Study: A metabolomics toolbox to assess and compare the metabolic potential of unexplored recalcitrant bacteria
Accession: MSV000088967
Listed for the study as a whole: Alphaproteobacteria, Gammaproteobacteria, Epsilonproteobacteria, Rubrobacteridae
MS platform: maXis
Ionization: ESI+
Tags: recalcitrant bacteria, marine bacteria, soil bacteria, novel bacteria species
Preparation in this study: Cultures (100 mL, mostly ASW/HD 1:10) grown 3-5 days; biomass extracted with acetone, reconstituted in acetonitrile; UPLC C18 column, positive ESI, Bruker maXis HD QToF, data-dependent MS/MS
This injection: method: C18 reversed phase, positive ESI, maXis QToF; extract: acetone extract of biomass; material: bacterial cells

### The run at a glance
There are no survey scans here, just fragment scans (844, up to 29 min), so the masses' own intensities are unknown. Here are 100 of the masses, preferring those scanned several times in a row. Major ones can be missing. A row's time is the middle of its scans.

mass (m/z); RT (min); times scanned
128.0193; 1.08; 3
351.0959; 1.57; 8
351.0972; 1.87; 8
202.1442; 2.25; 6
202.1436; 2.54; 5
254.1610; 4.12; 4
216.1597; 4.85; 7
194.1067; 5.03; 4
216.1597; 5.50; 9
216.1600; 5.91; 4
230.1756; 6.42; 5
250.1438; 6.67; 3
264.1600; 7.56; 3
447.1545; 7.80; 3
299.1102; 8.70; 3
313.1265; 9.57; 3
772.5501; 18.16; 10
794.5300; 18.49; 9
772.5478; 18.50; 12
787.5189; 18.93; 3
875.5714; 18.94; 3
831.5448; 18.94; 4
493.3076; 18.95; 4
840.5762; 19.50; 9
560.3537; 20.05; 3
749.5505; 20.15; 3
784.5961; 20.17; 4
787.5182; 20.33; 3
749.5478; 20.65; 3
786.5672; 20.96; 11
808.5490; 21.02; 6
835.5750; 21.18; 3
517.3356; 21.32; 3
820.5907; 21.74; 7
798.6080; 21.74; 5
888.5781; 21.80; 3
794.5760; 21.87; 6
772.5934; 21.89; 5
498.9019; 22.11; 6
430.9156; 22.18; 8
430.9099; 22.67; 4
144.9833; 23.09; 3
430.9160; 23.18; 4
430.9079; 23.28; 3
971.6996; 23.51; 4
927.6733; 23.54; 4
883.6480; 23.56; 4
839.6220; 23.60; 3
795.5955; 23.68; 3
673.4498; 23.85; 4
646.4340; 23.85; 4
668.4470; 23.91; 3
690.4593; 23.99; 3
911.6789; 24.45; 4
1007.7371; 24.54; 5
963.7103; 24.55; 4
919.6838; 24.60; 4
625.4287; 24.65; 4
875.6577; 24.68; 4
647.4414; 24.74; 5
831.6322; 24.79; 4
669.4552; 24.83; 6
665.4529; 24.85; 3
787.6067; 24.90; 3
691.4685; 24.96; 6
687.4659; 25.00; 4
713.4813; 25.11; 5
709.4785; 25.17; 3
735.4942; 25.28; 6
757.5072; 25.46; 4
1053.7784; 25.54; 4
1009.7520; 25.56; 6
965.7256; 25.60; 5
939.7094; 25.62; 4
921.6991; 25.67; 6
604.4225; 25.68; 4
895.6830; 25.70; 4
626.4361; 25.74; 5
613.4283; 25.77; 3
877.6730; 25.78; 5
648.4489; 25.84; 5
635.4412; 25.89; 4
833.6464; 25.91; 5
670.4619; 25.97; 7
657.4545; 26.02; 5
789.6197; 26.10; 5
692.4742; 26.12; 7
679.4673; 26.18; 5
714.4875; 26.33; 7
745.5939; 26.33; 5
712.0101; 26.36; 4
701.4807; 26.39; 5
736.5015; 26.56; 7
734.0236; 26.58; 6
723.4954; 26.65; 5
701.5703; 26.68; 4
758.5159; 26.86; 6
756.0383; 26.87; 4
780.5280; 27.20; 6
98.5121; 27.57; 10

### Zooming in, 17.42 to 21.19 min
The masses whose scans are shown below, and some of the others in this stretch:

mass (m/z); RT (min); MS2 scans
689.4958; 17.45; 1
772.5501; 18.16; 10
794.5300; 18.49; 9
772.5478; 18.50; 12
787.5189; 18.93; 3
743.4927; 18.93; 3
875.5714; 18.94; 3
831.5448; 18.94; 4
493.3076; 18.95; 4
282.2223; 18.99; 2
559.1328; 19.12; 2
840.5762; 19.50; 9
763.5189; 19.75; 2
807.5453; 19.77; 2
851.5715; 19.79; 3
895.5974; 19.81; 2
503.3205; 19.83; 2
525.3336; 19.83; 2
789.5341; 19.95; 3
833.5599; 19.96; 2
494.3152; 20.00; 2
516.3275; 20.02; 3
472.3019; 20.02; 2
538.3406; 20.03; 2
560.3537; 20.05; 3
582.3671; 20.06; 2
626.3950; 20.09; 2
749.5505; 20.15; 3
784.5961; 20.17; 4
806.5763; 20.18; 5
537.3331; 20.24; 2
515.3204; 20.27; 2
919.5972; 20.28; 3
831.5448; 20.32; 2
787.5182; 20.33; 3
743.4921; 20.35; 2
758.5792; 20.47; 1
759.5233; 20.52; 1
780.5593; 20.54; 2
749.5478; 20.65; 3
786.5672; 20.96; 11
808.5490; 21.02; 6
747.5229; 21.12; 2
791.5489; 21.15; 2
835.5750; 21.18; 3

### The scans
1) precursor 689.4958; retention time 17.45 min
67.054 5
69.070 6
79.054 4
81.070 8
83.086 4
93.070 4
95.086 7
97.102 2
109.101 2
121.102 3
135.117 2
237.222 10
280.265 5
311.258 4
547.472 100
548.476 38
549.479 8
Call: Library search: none. No confident formula. By mass alone: 95.086 C7H11+, 81.070 C6H9+, 69.070 C5H9+.

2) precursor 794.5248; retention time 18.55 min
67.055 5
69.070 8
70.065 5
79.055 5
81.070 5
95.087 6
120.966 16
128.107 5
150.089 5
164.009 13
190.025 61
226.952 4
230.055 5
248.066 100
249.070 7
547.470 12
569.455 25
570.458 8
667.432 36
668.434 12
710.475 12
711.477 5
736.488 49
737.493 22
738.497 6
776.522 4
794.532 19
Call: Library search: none. No confident formula. By mass alone: 95.087 C7H11+, 81.070 C6H9+, 70.065 C4H8N+, 69.070 C5H9+, 67.055 C5H7+.

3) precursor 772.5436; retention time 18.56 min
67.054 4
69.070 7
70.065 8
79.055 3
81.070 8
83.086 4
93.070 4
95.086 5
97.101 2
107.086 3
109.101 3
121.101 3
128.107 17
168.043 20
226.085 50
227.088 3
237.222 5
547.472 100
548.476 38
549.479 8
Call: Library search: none. No confident formula. By mass alone: 95.086 C7H11+, 81.070 C6H9+, 70.065 C4H8N+, 69.070 C5H9+.

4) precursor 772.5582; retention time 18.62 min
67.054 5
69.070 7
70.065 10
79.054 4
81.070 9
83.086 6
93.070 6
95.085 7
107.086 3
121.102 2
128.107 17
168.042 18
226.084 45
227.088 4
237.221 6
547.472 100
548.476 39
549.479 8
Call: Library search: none. No confident formula. By mass alone: 95.085 C7H11+, 93.070 C7H9+, 83.086 C6H11+, 81.070 C6H9+, 70.065 C4H8N+, 69.070 C5H9+.

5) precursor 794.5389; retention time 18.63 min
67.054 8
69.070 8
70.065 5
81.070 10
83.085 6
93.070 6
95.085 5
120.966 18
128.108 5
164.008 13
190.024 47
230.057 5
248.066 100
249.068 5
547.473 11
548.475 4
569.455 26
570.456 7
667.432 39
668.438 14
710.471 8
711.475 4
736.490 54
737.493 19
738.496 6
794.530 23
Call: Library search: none. No confident formula. By mass alone: 95.085 C7H11+, 93.070 C7H9+, 83.085 C6H11+, 81.070 C6H9+, 70.065 C4H8N+, 69.070 C5H9+, 67.054 C5H7+.

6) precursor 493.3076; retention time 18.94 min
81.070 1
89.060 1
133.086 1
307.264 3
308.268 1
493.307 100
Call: Ion formula probably C30H41N2O4+. This scan alone may not settle the call. Estimated probability 0.74.
Peak formulas, by exact mass:
81.070 C6H9+
307.264 C20H35O2+ (loss of C10H6N2O2)
493.307 precursor

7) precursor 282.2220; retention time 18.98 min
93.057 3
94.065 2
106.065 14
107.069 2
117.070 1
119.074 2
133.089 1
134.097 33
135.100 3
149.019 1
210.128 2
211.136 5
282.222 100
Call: [M+H]+ of C20H27N; best candidate, uncertain: N-phenyl-4-(2,4,4-trimethylpentan-2-yl)aniline, CC(C)(C)CC(C)(C)c1ccc(Nc2ccccc2)cc1. Estimated probability 0.55. Likely class: Benzene and substituted derivatives.
Peak formulas, by exact mass:
93.057 C6H7N+•
94.065 C6H8N+ (loss of C14H20)
106.065 C7H8N+ (loss of C13H20)
134.097 C9H12N+ (loss of C11H16)
210.128 C15H16N+ (loss of C5H12)
211.136 C15H17N+•
282.222 precursor
Structure candidates for C20H27N [M+H]+, most likely first:
0.55 N-phenyl-4-(2,4,4-trimethylpentan-2-yl)aniline, CC(C)(C)CC(C)(C)c1ccc(Nc2ccccc2)cc1
0.10 DBDPA, CC(C)(C)c1ccc(Nc2ccc(C(C)(C)C)cc2)cc1
0.06 4-(2-methylheptan-2-yl)-N-phenylaniline, CCCCCC(C)(C)c1ccc(Nc2ccccc2)cc1
0.29 something else

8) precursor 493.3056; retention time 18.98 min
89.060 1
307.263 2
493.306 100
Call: Ion formula probably C30H41N2O4+. This scan alone may not settle the call. Estimated probability 0.76.
Peak formulas, by exact mass:
307.263 C20H35O2+ (loss of C10H6N2O2)
493.306 precursor

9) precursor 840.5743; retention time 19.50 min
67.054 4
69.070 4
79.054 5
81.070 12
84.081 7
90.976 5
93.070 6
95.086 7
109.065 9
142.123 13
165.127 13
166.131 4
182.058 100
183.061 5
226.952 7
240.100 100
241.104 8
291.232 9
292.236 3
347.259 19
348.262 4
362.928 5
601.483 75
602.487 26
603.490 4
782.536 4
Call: Tentatively the lipid PS 40:4 (C46H82NO10P, [M+H]+). The call may need more than this one scan. Estimated probability 0.54.
Peak formulas, by exact mass:
67.054 C5H7+
79.054 C6H7+
81.070 C6H9+
84.081 C5H10N+
93.070 C7H9+
95.086 C7H11+
109.065 C7H9O+
142.123 C8H16NO+
165.127 C11H17O+
182.058 C5H13NO4P+
240.100 C8H19NO5P+
291.232 C19H31O2+
347.259 C22H35O3+
601.483 C38H65O5+
782.536 C43H77NO9P+ (loss of C3H6O)

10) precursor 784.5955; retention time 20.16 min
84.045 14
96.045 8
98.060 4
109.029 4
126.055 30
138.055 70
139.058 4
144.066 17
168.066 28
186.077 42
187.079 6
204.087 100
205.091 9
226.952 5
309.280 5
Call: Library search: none. No confident formula. By mass alone: 144.066 C6H10NO3+, 84.045 C4H6NO+.

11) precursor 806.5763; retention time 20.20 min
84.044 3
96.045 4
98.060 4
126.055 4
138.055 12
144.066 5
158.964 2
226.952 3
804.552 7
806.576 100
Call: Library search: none. No confident formula. By mass alone: 144.066 C6H10NO3+, 84.044 C4H6NO+. Often a marker: 84.044 (glutamate or glutamine fragment); isomers are possible.

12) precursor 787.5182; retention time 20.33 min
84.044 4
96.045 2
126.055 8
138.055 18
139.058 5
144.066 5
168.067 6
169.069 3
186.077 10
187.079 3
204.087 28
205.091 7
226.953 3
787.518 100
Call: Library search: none. No confident formula. By mass alone: 168.067 C8H10NO3+, 144.066 C6H10NO3+, 138.055 C7H8NO2+, 126.055 C6H8NO2+, 84.044 C4H6NO+.

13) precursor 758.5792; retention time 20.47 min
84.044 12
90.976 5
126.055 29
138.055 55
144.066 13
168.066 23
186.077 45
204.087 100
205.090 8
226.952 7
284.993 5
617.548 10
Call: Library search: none. No confident formula. By mass alone: 144.066 C6H10NO3+, 84.044 C4H6NO+.

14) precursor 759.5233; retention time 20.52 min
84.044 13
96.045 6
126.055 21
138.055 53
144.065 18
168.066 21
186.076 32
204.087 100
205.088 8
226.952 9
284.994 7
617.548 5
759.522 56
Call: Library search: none. No confident formula. By mass alone: 168.066 C8H10NO3+, 144.065 C6H10NO3+, 96.045 C5H6NO+, 84.044 C4H6NO+.

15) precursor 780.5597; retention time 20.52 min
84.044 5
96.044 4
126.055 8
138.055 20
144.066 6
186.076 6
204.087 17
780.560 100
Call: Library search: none. No confident formula. By mass alone: 144.066 C6H10NO3+, 84.044 C4H6NO+. Often a marker: 84.044 (glutamate or glutamine fragment); isomers are possible.

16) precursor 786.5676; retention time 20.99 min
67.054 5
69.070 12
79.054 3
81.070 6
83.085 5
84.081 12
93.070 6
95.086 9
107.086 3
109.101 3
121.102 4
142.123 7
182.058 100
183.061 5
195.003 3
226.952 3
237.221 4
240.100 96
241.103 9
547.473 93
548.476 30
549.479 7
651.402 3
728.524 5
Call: Ion formula probably C43H81NO9P+. Estimated probability 0.54.
Peak formulas, by exact mass:
67.054 C5H7+
69.070 C5H9+
81.070 C6H9+
83.085 C6H11+
84.081 C5H10N+
93.070 C7H9+
95.086 C7H11+
142.123 C8H16NO+
182.058 C5H13NO4P+
237.221 C16H29O+
240.100 C8H19NO5P+
547.473 C35H63O4+
728.524 C40H75NO8P+ (loss of C3H6O)
Structure candidates for C43H80NO9P [M+H]+, most likely first:
0.25 CCCCCCC=CCCCCCCCC(=O)OCC(COP(=O)(O)OCCNC(=O)CCCCC)OC(=O)CCCCCCCC=CCCCCCC
0.03 CCCCC=CCCCCCCCC(=O)OCC(COP(=O)(O)OCCNC(=O)CCCCC)OC(=O)CCCCCCCCCC=CCCCCCC
0.72 something else

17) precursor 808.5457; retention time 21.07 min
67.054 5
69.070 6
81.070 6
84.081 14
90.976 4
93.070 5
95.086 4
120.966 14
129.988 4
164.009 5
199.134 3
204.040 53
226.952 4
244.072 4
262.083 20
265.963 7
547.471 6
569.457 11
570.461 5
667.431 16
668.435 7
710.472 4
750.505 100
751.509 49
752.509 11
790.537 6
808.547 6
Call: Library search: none. No confident formula. By mass alone: 84.081 C5H10N+, 81.070 C6H9+, 69.070 C5H9+.

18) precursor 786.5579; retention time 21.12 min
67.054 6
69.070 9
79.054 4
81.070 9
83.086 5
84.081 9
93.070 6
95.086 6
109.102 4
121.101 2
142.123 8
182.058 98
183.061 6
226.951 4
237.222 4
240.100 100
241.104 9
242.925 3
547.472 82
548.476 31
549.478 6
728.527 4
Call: Ion formula probably C43H81NO9P+. Estimated probability 0.54.
Peak formulas, by exact mass:
67.054 C5H7+
69.070 C5H9+
79.054 C6H7+
81.070 C6H9+
83.086 C6H11+
84.081 C5H10N+
93.070 C7H9+
95.086 C7H11+
142.123 C8H16NO+
182.058 C5H13NO4P+
237.222 C16H29O+
240.100 C8H19NO5P+
547.472 C35H63O4+
Structure candidates for C43H80NO9P [M+H]+, most likely first:
0.25 CCCCCCC=CCCCCCCCC(=O)OCC(COP(=O)(O)OCCNC(=O)CCCCC)OC(=O)CCCCCCCC=CCCCCCC
0.03 CCCCC=CCCCCCCCC(=O)OCC(COP(=O)(O)OCCNC(=O)CCCCC)OC(=O)CCCCCCCCCC=CCCCCCC
0.72 something else

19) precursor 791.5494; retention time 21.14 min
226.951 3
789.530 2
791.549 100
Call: Ion formula probably C40H80NaO13+. This ion alone may not settle the call.

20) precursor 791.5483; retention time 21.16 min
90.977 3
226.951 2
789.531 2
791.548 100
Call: Ion formula probably C40H80NaO13+. This ion alone may not settle the call.

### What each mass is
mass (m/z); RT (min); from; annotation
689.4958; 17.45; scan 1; unassigned
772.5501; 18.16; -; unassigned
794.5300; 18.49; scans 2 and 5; unassigned
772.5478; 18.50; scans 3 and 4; unassigned
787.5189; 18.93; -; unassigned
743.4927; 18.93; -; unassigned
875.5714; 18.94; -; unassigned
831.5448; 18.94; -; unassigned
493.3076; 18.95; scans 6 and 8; tentatively C30H41N2O4+
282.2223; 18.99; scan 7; tentatively N-phenyl-4-(2,4,4-trimethylpentan-2-yl)aniline, C20H27N [M+H]+, usually a lab contaminant
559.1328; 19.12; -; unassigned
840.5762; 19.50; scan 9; tentatively PS 40:4, C46H82NO10P [M+H]+
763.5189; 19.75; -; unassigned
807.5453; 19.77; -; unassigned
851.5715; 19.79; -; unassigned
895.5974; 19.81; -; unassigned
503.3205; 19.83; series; likely a PEG-type polymer or detergent, in a series 44.026 Da apart in neutral mass
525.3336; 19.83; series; likely a PEG-type polymer or detergent, in a series 44.026 Da apart in neutral mass
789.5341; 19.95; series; likely a PEG-type polymer or detergent, in a series 44.026 Da apart in neutral mass
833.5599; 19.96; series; likely a PEG-type polymer or detergent, in a series 44.026 Da apart in neutral mass
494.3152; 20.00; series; likely a PEG-type polymer or detergent, in a series 44.026 Da apart in neutral mass
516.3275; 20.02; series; likely a PEG-type polymer or detergent, in a series 44.026 Da apart in neutral mass
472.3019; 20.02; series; likely a PEG-type polymer or detergent, in a series 44.026 Da apart in neutral mass
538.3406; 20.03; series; likely a PEG-type polymer or detergent, in a series 44.026 Da apart in neutral mass
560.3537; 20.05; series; likely a PEG-type polymer or detergent, in a series 44.026 Da apart in neutral mass
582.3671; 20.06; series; likely a PEG-type polymer or detergent, in a series 44.026 Da apart in neutral mass
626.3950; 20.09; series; likely a PEG-type polymer or detergent, in a series 44.026 Da apart in neutral mass
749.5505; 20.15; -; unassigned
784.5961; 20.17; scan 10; unassigned
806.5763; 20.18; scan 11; unassigned
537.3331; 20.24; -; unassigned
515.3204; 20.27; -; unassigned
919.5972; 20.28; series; likely a PEG-type polymer or detergent, in a series 44.026 Da apart in neutral mass
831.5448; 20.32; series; likely a PEG-type polymer or detergent, in a series 44.026 Da apart in neutral mass
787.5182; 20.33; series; likely a PEG-type polymer or detergent, in a series 44.026 Da apart in neutral mass
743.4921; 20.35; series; likely a PEG-type polymer or detergent, in a series 44.026 Da apart in neutral mass
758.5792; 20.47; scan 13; unassigned
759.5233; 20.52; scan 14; unassigned
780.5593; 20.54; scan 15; unassigned
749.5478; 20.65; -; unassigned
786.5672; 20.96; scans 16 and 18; tentatively C43H81NO9P+
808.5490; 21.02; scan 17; unassigned
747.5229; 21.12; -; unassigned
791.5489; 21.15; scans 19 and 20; tentatively C40H80NaO13+
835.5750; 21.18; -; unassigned